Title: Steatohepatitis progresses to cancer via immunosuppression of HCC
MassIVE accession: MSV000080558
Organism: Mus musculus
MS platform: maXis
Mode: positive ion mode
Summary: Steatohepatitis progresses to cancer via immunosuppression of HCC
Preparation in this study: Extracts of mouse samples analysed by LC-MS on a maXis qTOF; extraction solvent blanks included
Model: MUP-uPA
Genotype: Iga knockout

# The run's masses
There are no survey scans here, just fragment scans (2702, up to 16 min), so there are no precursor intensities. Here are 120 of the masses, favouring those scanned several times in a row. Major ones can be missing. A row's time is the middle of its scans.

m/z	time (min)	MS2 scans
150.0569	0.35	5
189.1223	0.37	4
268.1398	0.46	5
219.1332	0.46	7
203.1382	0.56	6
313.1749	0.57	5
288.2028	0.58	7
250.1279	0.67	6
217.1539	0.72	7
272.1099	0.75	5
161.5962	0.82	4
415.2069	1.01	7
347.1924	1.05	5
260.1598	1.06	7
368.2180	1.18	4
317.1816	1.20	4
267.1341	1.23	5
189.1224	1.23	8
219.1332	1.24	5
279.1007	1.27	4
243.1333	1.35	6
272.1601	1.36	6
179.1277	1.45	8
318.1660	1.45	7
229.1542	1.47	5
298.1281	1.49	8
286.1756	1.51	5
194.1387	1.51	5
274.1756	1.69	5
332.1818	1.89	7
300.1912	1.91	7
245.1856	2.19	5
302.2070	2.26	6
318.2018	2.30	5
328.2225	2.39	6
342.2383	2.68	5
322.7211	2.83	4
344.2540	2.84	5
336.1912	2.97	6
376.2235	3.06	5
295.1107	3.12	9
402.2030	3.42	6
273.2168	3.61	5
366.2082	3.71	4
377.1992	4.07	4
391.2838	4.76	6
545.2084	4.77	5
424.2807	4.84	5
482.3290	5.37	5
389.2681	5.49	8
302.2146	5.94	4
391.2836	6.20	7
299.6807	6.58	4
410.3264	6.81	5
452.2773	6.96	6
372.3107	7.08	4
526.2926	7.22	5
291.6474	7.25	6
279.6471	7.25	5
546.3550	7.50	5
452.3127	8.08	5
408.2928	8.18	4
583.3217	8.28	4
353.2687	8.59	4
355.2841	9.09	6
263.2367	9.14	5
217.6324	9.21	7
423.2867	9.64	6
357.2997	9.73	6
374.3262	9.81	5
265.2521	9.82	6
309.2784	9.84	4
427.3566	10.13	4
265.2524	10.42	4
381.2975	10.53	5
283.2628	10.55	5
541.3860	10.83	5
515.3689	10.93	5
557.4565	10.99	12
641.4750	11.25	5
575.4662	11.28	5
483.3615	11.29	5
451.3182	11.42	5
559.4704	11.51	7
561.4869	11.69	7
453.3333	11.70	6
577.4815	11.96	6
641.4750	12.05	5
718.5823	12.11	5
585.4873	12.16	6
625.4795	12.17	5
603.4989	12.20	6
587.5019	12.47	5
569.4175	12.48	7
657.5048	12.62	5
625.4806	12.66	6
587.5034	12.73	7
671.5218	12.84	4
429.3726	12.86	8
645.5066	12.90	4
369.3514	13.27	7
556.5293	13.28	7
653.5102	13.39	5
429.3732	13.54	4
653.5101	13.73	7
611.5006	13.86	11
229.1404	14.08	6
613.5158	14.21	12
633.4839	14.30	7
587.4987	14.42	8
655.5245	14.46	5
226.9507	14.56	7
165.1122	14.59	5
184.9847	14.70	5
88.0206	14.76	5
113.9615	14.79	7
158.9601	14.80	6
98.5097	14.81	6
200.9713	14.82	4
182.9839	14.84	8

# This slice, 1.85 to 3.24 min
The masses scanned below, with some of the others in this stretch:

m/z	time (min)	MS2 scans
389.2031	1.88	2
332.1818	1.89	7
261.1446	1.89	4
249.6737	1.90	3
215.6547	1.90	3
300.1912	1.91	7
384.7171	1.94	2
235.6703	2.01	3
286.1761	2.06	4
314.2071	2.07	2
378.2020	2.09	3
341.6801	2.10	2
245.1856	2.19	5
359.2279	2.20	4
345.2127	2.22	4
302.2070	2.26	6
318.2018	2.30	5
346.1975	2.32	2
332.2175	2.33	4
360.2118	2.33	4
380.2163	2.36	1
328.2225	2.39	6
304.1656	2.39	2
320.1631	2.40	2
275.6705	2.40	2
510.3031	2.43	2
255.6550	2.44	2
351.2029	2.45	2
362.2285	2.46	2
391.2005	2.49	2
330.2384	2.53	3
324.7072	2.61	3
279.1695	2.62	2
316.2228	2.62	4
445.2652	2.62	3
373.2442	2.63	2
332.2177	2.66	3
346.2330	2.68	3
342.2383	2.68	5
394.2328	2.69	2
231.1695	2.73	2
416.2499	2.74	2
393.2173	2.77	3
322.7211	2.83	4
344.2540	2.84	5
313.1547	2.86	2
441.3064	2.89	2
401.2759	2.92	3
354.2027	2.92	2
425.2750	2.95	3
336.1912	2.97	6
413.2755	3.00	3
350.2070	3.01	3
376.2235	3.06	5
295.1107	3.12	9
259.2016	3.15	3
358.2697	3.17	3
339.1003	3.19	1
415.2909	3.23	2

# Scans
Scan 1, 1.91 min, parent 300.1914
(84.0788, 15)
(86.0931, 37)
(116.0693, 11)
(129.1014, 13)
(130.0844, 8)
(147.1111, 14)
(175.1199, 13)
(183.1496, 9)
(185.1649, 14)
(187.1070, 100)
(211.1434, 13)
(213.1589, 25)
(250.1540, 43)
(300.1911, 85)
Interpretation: C14H26N3O4+; most likely C14H25N3O4 as [M+H]+. No structure assigned.
Ranked candidates for C14H25N3O4 [M+H]+: Ile-Pro-Ala, CCC(C)C(N)C(=O)N1CCCC1C(=O)NC(C)C(=O)O, p=0.14; Leu-Pro-Ala, CC(C)CC(N)C(=O)N1CCCC1C(=O)NC(C)C(=O)O, p=0.10; none of these, p=0.76
Peaks: 116.0693 C5H10NO2+ loss of C9H16N2O2; 129.1014 C6H13N2O+ loss of C8H13NO3; 185.1649 C10H21N2O+ loss of C4H5NO3; 187.1070 C8H15N2O3+ loss of C6H11NO; 211.1434 C11H19N2O2+ loss of C3H7NO2; 213.1589 C11H21N2O2+ loss of C3H5NO2; 250.1540 C13H20N3O2+; 300.1911 C14H26N3O4+ precursor

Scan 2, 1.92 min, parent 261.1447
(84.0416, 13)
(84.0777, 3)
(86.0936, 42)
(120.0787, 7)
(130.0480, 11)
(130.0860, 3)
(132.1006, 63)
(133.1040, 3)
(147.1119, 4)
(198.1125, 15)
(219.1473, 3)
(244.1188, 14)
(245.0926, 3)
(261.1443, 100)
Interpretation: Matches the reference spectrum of gamma-Glutamylleucine. Formula C11H20N2O5, ion [M+H]+, structure C(=O)(O)C(CC(C)C)N=C(O)CCC(N)C(=O)O. Regioisomers cannot be ruled out by MS2.
Peaks: 132.1006 C6H14NO2+ loss of C5H7NO3; 198.1125 C10H16NO3+ loss of CH5NO2; 261.1443 C11H21N2O5+ precursor

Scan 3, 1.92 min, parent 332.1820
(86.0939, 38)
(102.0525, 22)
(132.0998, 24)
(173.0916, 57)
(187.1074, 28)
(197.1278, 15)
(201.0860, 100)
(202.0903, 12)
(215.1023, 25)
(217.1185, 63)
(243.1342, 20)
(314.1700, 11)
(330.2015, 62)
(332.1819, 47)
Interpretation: C14H26N3O6+; most likely C14H25N3O6 as [M+H]+. No structure assigned.
Ranked candidates for C14H25N3O6 [M+H]+: Glu-Ala-Leu, CC(C)CC(NC(=O)C(C)NC(=O)C(N)CCC(=O)O)C(=O)O, p=0.07; Glu-Ala-Ile, CCC(C)C(NC(=O)C(C)NC(=O)C(N)CCC(=O)O)C(=O)O, p=0.04; none of these, p=0.89
Peaks: 173.0916 C7H13N2O3+ loss of C7H13NO3; 187.1074 C8H15N2O3+ loss of C6H11NO3; 197.1278 C10H17N2O2+ loss of C4H9NO4; 201.0860 C8H13N2O4+ loss of C6H13NO2; 215.1023 C9H15N2O4+ loss of C5H11NO2; 314.1700 C14H24N3O5+ loss of H2O; 332.1819 C14H26N3O6+ precursor

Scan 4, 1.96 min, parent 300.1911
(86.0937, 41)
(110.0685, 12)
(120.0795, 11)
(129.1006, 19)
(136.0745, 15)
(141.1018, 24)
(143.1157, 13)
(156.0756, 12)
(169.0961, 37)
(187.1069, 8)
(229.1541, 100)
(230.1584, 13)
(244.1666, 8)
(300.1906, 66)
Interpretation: C14H26N3O4+; most likely C14H25N3O4 as [M+H]+. No structure assigned.
Ranked candidates for C14H25N3O4 [M+H]+: Ala-Pro-Ile, CCC(C)C(NC(=O)C1CCCN1C(=O)C(C)N)C(=O)O, p=0.14; Ala-Pro-Leu, CC(C)CC(NC(=O)C1CCCN1C(=O)C(C)N)C(=O)O, p=0.07; none of these, p=0.79
Peaks: 120.0795 C8H10N+ loss of C6H16N2O4; 136.0745 C8H10NO+ loss of C6H16N2O3; 141.1018 C7H13N2O+ loss of C7H13NO3; 156.0756 C6H10N3O2+ loss of C8H16O2; 169.0961 C8H13N2O2+ loss of C6H13NO2; 187.1069 C8H15N2O3+ loss of C6H11NO; 229.1541 C11H21N2O3+ loss of C3H5NO; 300.1906 C14H26N3O4+ precursor

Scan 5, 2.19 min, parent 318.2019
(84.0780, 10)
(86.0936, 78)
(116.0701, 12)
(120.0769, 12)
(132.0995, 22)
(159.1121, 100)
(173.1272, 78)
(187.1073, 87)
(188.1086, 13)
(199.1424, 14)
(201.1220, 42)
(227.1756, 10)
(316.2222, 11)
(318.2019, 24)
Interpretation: C14H28N3O5+; most likely C14H27N3O5 as [M+H]+. No structure assigned. Class: Carboxylic acids and derivatives.
Peaks: 116.0701 C5H10NO2+; 120.0769 C3H10N3O2+ loss of C11H18O3; 159.1121 C7H15N2O2+ loss of C7H13NO3; 173.1272 C8H17N2O2+ loss of C6H11NO3; 187.1073 C8H15N2O3+ loss of C6H13NO2; 199.1424 C10H19N2O2+ loss of C4H9NO3; 201.1220 C9H17N2O3+ loss of C5H11NO2; 318.2019 C14H28N3O5+ precursor

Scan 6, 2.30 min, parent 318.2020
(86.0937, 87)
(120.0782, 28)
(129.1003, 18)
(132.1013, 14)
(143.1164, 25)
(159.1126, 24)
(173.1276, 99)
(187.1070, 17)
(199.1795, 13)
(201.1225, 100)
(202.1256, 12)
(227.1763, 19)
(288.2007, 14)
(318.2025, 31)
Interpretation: C14H28N3O5+; most likely C14H27N3O5 as [M+H]+. No structure assigned.
Peaks: 132.1013 C6H14NO2+ loss of C8H14N2O3; 143.1164 C7H15N2O+ loss of C7H13NO4; 159.1126 C7H15N2O2+ loss of C7H13NO3; 173.1276 C8H17N2O2+ loss of C6H11NO3; 187.1070 C8H15N2O3+ loss of C6H13NO2; 199.1795 C11H23N2O+ loss of C3H5NO4; 201.1225 C9H17N2O3+ loss of C5H11NO2; 318.2025 C14H28N3O5+ precursor

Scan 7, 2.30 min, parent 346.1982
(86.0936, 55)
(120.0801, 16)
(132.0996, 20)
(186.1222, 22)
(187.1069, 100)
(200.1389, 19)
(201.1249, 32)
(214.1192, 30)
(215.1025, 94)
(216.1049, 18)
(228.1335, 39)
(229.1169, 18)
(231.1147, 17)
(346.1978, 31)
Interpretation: C15H28N3O6+; most likely C15H27N3O6 as [M+H]+. No structure assigned.
Peaks: 120.0801 C8H10N+; 186.1222 C8H16N3O2+ loss of C7H12O4; 187.1069 C8H15N2O3+ loss of C7H13NO3; 200.1389 C9H18N3O2+ loss of C6H10O4; 201.1249 C12H15N3+•; 215.1025 C9H15N2O4+ loss of C6H13NO2; 228.1335 C10H18N3O3+ loss of C5H10O3; 229.1169 C10H17N2O4+ loss of C5H11NO2; 346.1978 C15H28N3O6+ precursor

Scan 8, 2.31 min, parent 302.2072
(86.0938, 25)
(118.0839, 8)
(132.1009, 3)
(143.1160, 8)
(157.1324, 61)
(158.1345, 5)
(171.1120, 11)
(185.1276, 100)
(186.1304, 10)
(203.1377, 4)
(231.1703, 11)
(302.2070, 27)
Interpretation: C14H28N3O4+; most likely C14H27N3O4 as [M+H]+. No structure assigned.
Ranked candidates for C14H27N3O4 [M+H]+: Ala-Leu-Val, CC(C)CC(NC(=O)C(C)N)C(=O)NC(C(=O)O)C(C)C, p=0.18; Ala-Ile-Val, CCC(C)C(NC(=O)C(C)N)C(=O)NC(C(=O)O)C(C)C, p=0.09; Ala-Val-Leu, CC(C)CC(NC(=O)C(NC(=O)C(C)N)C(C)C)C(=O)O, p=0.03; none of these, p=0.70
Peaks: 157.1324 C8H17N2O+ loss of C6H11NO3; 171.1120 C8H15N2O2+ loss of C6H13NO2; 185.1276 C9H17N2O2+ loss of C5H11NO2; 231.1703 C11H23N2O3+ loss of C3H5NO; 302.2070 C14H28N3O4+ precursor

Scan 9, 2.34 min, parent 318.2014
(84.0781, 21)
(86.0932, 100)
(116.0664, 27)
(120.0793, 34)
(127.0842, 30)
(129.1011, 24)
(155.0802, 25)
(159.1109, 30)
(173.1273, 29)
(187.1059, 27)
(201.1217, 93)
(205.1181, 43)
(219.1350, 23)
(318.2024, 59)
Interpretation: Best ion formula, uncertain: C14H28N3O5+. This scan alone may not settle the call.

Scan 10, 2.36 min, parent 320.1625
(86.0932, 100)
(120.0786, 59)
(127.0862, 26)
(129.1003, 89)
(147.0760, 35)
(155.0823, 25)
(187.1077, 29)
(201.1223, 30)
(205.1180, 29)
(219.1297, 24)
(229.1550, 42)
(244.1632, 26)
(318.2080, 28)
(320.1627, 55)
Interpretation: Best ion formula, uncertain: C13H26N3O4S+.

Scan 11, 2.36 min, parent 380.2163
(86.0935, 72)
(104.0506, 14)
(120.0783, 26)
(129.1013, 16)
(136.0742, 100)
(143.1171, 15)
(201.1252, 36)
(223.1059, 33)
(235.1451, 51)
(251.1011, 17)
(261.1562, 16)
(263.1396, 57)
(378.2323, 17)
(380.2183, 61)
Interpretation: Best ion formula, uncertain: C19H30N3O5+. This scan alone may not settle the call.
Ranked candidates for C19H29N3O5 [M+H]+: Leu-Phe-Thr, CC(C)CC(N)C(=O)NC(Cc1ccccc1)C(=O)NC(C(=O)O)C(C)O, p=0.05; Phe-Ile-Thr, CCC(C)C(NC(=O)C(N)Cc1ccccc1)C(=O)NC(C(=O)O)C(C)O, p=0.05; Phe-Leu-Thr, CC(C)CC(NC(=O)C(N)Cc1ccccc1)C(=O)NC(C(=O)O)C(C)O, p=0.04; Ile-Phe-Thr, CCC(C)C(N)C(=O)NC(Cc1ccccc1)C(=O)NC(C(=O)O)C(C)O, p=0.03; none of these, p=0.83
Peaks: 129.1013 C6H13N2O+; 136.0742 C8H10NO+; 143.1171 C7H15N2O+; 201.1252 C12H15N3+•; 223.1059 C11H15N2O3+ loss of C8H15NO2; 251.1011 C12H15N2O4+ loss of C7H15NO; 263.1396 C17H17N3+•; 380.2183 C19H30N3O5+ precursor

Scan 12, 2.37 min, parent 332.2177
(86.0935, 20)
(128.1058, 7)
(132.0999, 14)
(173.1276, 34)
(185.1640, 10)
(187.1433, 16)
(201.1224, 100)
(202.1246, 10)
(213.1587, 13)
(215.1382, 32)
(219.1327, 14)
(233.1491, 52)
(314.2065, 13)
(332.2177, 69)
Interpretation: C15H30N3O5+; most likely C15H29N3O5 as [M+H]+. No structure assigned.
Peaks: 128.1058 C7H14NO+; 173.1276 C8H17N2O2+ loss of C7H13NO3; 185.1640 C10H21N2O+ loss of C5H9NO4; 187.1433 C9H19N2O2+ loss of C6H11NO3; 201.1224 C9H17N2O3+ loss of C6H13NO2; 213.1587 C11H21N2O2+ loss of C4H9NO3; 215.1382 C10H19N2O3+ loss of C5H11NO2; 219.1327 C9H19N2O4+ loss of C6H11NO; 233.1491 C10H21N2O4+ loss of C5H9NO; 314.2065 C15H28N3O4+ loss of H2O; 332.2177 C15H30N3O5+ precursor

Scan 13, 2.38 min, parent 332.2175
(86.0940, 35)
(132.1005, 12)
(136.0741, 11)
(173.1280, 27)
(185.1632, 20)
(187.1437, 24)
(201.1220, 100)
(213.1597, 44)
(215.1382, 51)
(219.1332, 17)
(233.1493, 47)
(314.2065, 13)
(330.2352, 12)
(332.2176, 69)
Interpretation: C15H30N3O5+; most likely C15H29N3O5 as [M+H]+. No structure assigned.
Peaks: 132.1005 C6H14NO2+; 173.1280 C8H17N2O2+ loss of C7H13NO3; 185.1632 C10H21N2O+ loss of C5H9NO4; 187.1437 C9H19N2O2+ loss of C6H11NO3; 201.1220 C9H17N2O3+ loss of C6H13NO2; 213.1597 C11H21N2O2+ loss of C4H9NO3; 215.1382 C10H19N2O3+ loss of C5H11NO2; 219.1332 C9H19N2O4+ loss of C6H11NO; 233.1493 C10H21N2O4+ loss of C5H9NO; 314.2065 C15H28N3O4+ loss of H2O; 332.2176 C15H30N3O5+ precursor

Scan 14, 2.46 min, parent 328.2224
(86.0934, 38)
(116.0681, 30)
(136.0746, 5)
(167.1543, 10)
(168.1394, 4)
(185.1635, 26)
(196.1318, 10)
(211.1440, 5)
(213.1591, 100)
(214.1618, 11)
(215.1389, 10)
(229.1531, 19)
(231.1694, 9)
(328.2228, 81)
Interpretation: C16H30N3O4+; most likely C16H29N3O4 as [M+H]+. No structure assigned. Class: Carboxylic acids and derivatives.
Ranked candidates for C16H29N3O4 [M+H]+: Leu-Val-Pro, CC(C)CC(N)C(=O)NC(C(=O)N1CCCC1C(=O)O)C(C)C, p=0.06; Ile-Val-Pro, CCC(C)C(N)C(=O)NC(C(=O)N1CCCC1C(=O)O)C(C)C, p=0.04; Val-Leu-Pro, CC(C)CC(NC(=O)C(N)C(C)C)C(=O)N1CCCC1C(=O)O, p=0.03; none of these, p=0.87
Peaks: 136.0746 C8H10NO+ loss of C8H20N2O3; 167.1543 C10H19N2+ loss of C6H11NO4; 185.1635 C10H21N2O+ loss of C6H9NO3; 196.1318 C11H18NO2+ loss of C5H12N2O2; 211.1440 C11H19N2O2+ loss of C5H11NO2; 213.1591 C11H21N2O2+ loss of C5H9NO2; 215.1389 C10H19N2O3+ loss of C6H11NO; 229.1531 C11H21N2O3+ loss of C5H9NO; 231.1694 C11H23N2O3+ loss of C5H7NO; 328.2228 C16H30N3O4+ precursor

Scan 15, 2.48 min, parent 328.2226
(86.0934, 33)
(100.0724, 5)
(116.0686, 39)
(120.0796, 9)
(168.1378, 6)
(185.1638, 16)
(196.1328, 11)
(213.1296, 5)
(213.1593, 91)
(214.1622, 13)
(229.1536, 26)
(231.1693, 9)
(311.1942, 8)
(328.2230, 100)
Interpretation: C16H30N3O4+; most likely C16H29N3O4 as [M+H]+. No structure assigned.
Ranked candidates for C16H29N3O4 [M+H]+: Leu-Val-Pro, CC(C)CC(N)C(=O)NC(C(=O)N1CCCC1C(=O)O)C(C)C, p=0.06; Ile-Val-Pro, CCC(C)C(N)C(=O)NC(C(=O)N1CCCC1C(=O)O)C(C)C, p=0.04; Val-Leu-Pro, CC(C)CC(NC(=O)C(N)C(C)C)C(=O)N1CCCC1C(=O)O, p=0.03; none of these, p=0.87
Peaks: 120.0796 C8H10N+; 168.1378 C10H18NO+ loss of C6H12N2O3; 185.1638 C10H21N2O+ loss of C6H9NO3; 196.1328 C11H18NO2+ loss of C5H12N2O2; 213.1593 C11H21N2O2+ loss of C5H9NO2; 229.1536 C11H21N2O3+ loss of C5H9NO; 231.1693 C11H23N2O3+ loss of C5H7NO; 311.1942 C16H27N2O4+ loss of NH3; 328.2230 C16H30N3O4+ precursor

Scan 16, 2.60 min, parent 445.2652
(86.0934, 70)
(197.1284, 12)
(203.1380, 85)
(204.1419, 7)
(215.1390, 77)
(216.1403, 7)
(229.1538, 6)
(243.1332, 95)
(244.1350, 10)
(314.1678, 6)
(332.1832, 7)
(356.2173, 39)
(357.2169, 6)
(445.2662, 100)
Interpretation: C20H37N4O7+; most likely C20H36N4O7 as [M+H]+. No structure assigned.
Peaks: 197.1284 C10H17N2O2+; 203.1380 C9H19N2O3+; 215.1390 C10H19N2O3+; 229.1538 C11H21N2O3+; 243.1332 C11H19N2O4+; 356.2173 C17H30N3O5+ loss of C3H7NO2; 445.2662 C20H37N4O7+ precursor

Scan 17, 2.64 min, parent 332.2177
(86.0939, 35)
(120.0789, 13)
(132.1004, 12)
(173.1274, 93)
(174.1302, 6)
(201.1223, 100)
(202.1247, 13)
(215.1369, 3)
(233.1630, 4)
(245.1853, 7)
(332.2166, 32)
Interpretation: C15H30N3O5+; most likely C15H29N3O5 as [M+H]+. No structure assigned. Class: Carboxylic acids and derivatives.
Ranked candidates for C15H29N3O5 [M+H]+: Ser-Leu-Leu, CC(C)CC(NC(=O)C(CC(C)C)NC(=O)C(N)CO)C(=O)O, p=0.23; Ser-Leu-Ile, CCC(C)C(NC(=O)C(CC(C)C)NC(=O)C(N)CO)C(=O)O, p=0.09; Ser-Ile-Leu, CCC(C)C(NC(=O)C(N)CO)C(=O)NC(CC(C)C)C(=O)O, p=0.07; Ser-Ile-Ile, CCC(C)C(NC(=O)C(NC(=O)C(N)CO)C(C)CC)C(=O)O, p=0.05; none of these, p=0.56
Peaks: 132.1004 C6H14NO2+; 173.1274 C8H17N2O2+ loss of C7H13NO3; 201.1223 C9H17N2O3+ loss of C6H13NO2; 245.1853 C12H25N2O3+ loss of C3H5NO2; 332.2166 C15H30N3O5+ precursor

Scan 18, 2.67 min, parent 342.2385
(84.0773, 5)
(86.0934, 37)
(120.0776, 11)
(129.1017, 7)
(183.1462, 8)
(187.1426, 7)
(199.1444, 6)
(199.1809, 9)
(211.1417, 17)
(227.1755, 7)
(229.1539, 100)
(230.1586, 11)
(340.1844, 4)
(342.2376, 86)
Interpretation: [M+H]+ of C17H31N3O4: diprotin A, CCC(C)C(N)C(=O)N1CCCC1C(=O)NC(C(=O)O)C(C)CC, or an isomer much like it. Class: Carboxylic acids and derivatives.
Ranked candidates for C17H31N3O4 [M+H]+: diprotin A, CCC(C)C(N)C(=O)N1CCCC1C(=O)NC(C(=O)O)C(C)CC, p=0.31; Leu-Pro-Ile, CCC(C)C(NC(=O)C1CCCN1C(=O)C(N)CC(C)C)C(=O)O, p=0.06; Ile-Pro-Leu, CCC(C)C(N)C(=O)N1CCCC1C(=O)NC(CC(C)C)C(=O)O, p=0.04; Leu-Pro-Leu, CC(C)CC(N)C(=O)N1CCCC1C(=O)NC(CC(C)C)C(=O)O, p=0.03; none of these, p=0.56
Peaks: 129.1017 C6H13N2O+; 187.1426 C9H19N2O2+ loss of C8H13NO2; 229.1539 C11H21N2O3+ loss of C6H11NO; 342.2376 C17H32N3O4+ precursor

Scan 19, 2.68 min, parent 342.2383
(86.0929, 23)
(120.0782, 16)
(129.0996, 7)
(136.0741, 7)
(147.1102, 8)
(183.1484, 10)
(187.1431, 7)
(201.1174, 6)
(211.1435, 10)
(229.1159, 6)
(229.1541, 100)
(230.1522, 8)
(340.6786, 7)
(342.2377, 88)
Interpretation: C17H32N3O4+; most likely C17H31N3O4 as [M+H]+. No structure assigned.
Peaks: 183.1484 C10H19N2O+ loss of C7H13NO3; 187.1431 C9H19N2O2+ loss of C8H13NO2; 211.1435 C11H19N2O2+ loss of C6H13NO2; 229.1541 C11H21N2O3+ loss of C6H11NO; 230.1522 C15H20NO+; 342.2377 C17H32N3O4+ precursor

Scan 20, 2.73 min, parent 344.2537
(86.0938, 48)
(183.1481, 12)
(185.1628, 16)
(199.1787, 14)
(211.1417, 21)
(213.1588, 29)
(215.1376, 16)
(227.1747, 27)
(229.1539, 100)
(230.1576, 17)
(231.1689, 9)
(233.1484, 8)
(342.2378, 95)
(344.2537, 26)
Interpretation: C17H34N3O4+; most likely C17H33N3O4 as [M+H]+. No structure assigned.
Peaks: 183.1481 C10H19N2O+ loss of C7H15NO3; 199.1787 C11H23N2O+ loss of C6H11NO3; 213.1588 C11H21N2O2+ loss of C6H13NO2; 215.1376 C10H19N2O3+ loss of C7H15NO; 227.1747 C12H23N2O2+ loss of C5H11NO2; 229.1539 C11H21N2O3+ loss of C6H13NO; 231.1689 C11H23N2O3+ loss of C6H11NO; 233.1484 C10H21N2O4+ loss of C7H13N; 344.2537 C17H34N3O4+ precursor

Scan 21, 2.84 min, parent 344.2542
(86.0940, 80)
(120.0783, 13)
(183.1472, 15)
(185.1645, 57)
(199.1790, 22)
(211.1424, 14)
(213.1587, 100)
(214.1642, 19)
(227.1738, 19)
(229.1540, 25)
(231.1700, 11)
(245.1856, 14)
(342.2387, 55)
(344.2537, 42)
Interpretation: C17H34N3O4+; most likely C17H33N3O4 as [M+H]+. No structure assigned.
Peaks: 185.1645 C10H21N2O+ loss of C7H13NO3; 199.1790 C11H23N2O+ loss of C6H11NO3; 211.1424 C11H19N2O2+ loss of C6H15NO2; 213.1587 C11H21N2O2+ loss of C6H13NO2; 227.1738 C12H23N2O2+ loss of C5H11NO2; 229.1540 C11H21N2O3+ loss of C6H13NO; 231.1700 C11H23N2O3+ loss of C6H11NO; 245.1856 C12H25N2O3+ loss of C5H9NO; 344.2537 C17H34N3O4+ precursor

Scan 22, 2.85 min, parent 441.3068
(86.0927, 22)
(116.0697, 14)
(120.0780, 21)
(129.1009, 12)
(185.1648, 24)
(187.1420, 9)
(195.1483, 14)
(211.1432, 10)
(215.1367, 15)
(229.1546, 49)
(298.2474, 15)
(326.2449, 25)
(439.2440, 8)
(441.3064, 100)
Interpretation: C22H41N4O5+; most likely C22H40N4O5 as [M+H]+. No structure assigned.
Peaks: 116.0697 C5H10NO2+; 129.1009 C6H13N2O+; 185.1648 C10H21N2O+; 195.1483 C11H19N2O+; 211.1432 C11H19N2O2+; 229.1546 C11H21N2O3+; 298.2474 C16H32N3O2+ loss of C6H9NO3; 441.3064 C22H41N4O5+ precursor

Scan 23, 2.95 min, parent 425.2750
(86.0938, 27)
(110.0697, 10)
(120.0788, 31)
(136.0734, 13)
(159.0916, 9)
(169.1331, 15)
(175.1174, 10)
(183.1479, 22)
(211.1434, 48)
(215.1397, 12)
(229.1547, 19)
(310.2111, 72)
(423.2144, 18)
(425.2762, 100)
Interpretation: C21H37N4O5+; most likely C21H36N4O5 as [M+H]+. No structure assigned.
Ranked candidates for C21H36N4O5 [M+H]+: CC(C)CC(N)C(=O)N1CCCC1C(=O)NC(C(=O)N1CCCC1C(=O)O)C(C)C (in silico), p=0.09; CCC(C)C(N)C(=O)N1CCCC1C(=O)NC(C(=O)N1CCCC1C(=O)O)C(C)C (in silico), p=0.03; none of these, p=0.88
Peaks: 159.0916 C10H11N2+; 169.1331 C9H17N2O+; 175.1174 C6H15N4O2+; 183.1479 C10H19N2O+; 211.1434 C11H19N2O2+; 310.2111 C16H28N3O3+ loss of C5H9NO2; 425.2762 C21H37N4O5+ precursor

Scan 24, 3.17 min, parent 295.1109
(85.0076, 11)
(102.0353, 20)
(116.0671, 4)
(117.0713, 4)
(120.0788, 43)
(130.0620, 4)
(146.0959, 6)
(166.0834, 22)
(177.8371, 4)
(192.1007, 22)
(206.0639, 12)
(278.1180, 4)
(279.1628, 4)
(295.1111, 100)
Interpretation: Best ion formula, uncertain: C14H19N2O3S+. This scan alone may not settle the call.

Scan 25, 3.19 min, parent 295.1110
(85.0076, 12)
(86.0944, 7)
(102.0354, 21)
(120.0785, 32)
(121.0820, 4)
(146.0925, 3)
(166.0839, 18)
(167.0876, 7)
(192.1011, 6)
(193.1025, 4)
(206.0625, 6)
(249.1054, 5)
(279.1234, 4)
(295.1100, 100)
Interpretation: Best ion formula, uncertain: C14H19N2O3S+. This scan alone may not settle the call.

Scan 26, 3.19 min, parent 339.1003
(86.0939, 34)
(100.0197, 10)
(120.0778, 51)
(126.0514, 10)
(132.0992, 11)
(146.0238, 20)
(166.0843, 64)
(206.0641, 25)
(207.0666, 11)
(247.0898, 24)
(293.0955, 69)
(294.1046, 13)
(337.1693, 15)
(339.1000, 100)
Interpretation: Best ion formula, uncertain: C15H19N2O5S+. This scan alone may not settle the call.

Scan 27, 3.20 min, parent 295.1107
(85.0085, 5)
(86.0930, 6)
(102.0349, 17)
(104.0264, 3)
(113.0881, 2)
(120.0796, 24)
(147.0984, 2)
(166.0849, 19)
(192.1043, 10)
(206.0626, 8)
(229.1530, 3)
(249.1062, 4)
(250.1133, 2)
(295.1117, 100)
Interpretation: Fragments with one fitting formula: 120.0796 C8H10N+. Often a marker: 120.0796 (phenylalanine immonium); isomers are possible.

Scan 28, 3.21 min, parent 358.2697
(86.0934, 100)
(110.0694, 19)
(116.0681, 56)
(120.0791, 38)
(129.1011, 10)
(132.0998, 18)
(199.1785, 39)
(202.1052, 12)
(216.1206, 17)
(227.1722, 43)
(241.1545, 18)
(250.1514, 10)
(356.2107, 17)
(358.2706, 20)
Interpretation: The ion is C18H36N3O4+. This scan alone may not settle the call. Some main peaks are unassigned, so the spectrum may be mixed.

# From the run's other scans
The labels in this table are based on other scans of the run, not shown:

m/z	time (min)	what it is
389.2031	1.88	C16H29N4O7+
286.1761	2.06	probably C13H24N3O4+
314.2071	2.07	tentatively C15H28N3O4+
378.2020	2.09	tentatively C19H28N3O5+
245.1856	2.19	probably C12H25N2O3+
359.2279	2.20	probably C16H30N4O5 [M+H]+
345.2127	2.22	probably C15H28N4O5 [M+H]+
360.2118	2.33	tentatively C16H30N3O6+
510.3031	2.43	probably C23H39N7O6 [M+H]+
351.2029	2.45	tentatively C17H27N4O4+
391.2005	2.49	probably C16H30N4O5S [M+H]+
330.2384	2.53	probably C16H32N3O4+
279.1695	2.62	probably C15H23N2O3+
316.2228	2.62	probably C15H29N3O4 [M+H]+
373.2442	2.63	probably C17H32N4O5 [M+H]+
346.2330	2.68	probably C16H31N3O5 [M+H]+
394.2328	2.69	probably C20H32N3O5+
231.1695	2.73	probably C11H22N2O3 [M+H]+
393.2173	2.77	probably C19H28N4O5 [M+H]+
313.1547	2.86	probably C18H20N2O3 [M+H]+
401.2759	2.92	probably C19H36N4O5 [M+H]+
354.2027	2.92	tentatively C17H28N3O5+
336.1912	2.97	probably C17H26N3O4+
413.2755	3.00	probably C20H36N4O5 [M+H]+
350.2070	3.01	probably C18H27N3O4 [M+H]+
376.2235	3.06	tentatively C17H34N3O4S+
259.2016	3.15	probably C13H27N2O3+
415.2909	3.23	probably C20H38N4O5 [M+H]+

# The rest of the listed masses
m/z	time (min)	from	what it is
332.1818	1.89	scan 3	probably C14H25N3O6 [M+H]+
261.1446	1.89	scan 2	putatively gamma-Glutamylleucine or an isomer, C11H20N2O5 [M+H]+
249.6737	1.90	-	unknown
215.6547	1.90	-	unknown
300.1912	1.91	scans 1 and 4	probably C14H25N3O4 [M+H]+
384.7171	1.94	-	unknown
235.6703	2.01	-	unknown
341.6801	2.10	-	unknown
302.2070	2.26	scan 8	probably C14H27N3O4 [M+H]+
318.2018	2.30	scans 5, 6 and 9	probably C14H27N3O5 [M+H]+
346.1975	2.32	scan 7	probably C15H27N3O6 [M+H]+
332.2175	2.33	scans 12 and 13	probably C15H29N3O5 [M+H]+
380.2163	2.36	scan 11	tentatively C19H30N3O5+
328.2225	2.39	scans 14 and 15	probably C16H29N3O4 [M+H]+
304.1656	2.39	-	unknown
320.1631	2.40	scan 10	tentatively C13H26N3O4S+
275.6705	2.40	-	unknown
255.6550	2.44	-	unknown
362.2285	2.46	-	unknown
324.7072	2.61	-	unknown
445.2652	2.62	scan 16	probably C20H36N4O7 [M+H]+
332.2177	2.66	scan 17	probably C15H29N3O5 [M+H]+
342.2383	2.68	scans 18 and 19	diprotin A or an isomer, C17H31N3O4 [M+H]+
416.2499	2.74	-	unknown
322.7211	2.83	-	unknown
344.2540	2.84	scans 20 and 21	probably C17H33N3O4 [M+H]+
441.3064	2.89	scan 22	probably C22H40N4O5 [M+H]+
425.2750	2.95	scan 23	probably C21H36N4O5 [M+H]+
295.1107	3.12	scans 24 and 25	tentatively C14H19N2O3S+
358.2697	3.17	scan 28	probably C18H36N3O4+ (the spectrum may be mixed)
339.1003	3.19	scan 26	tentatively C15H19N2O5S+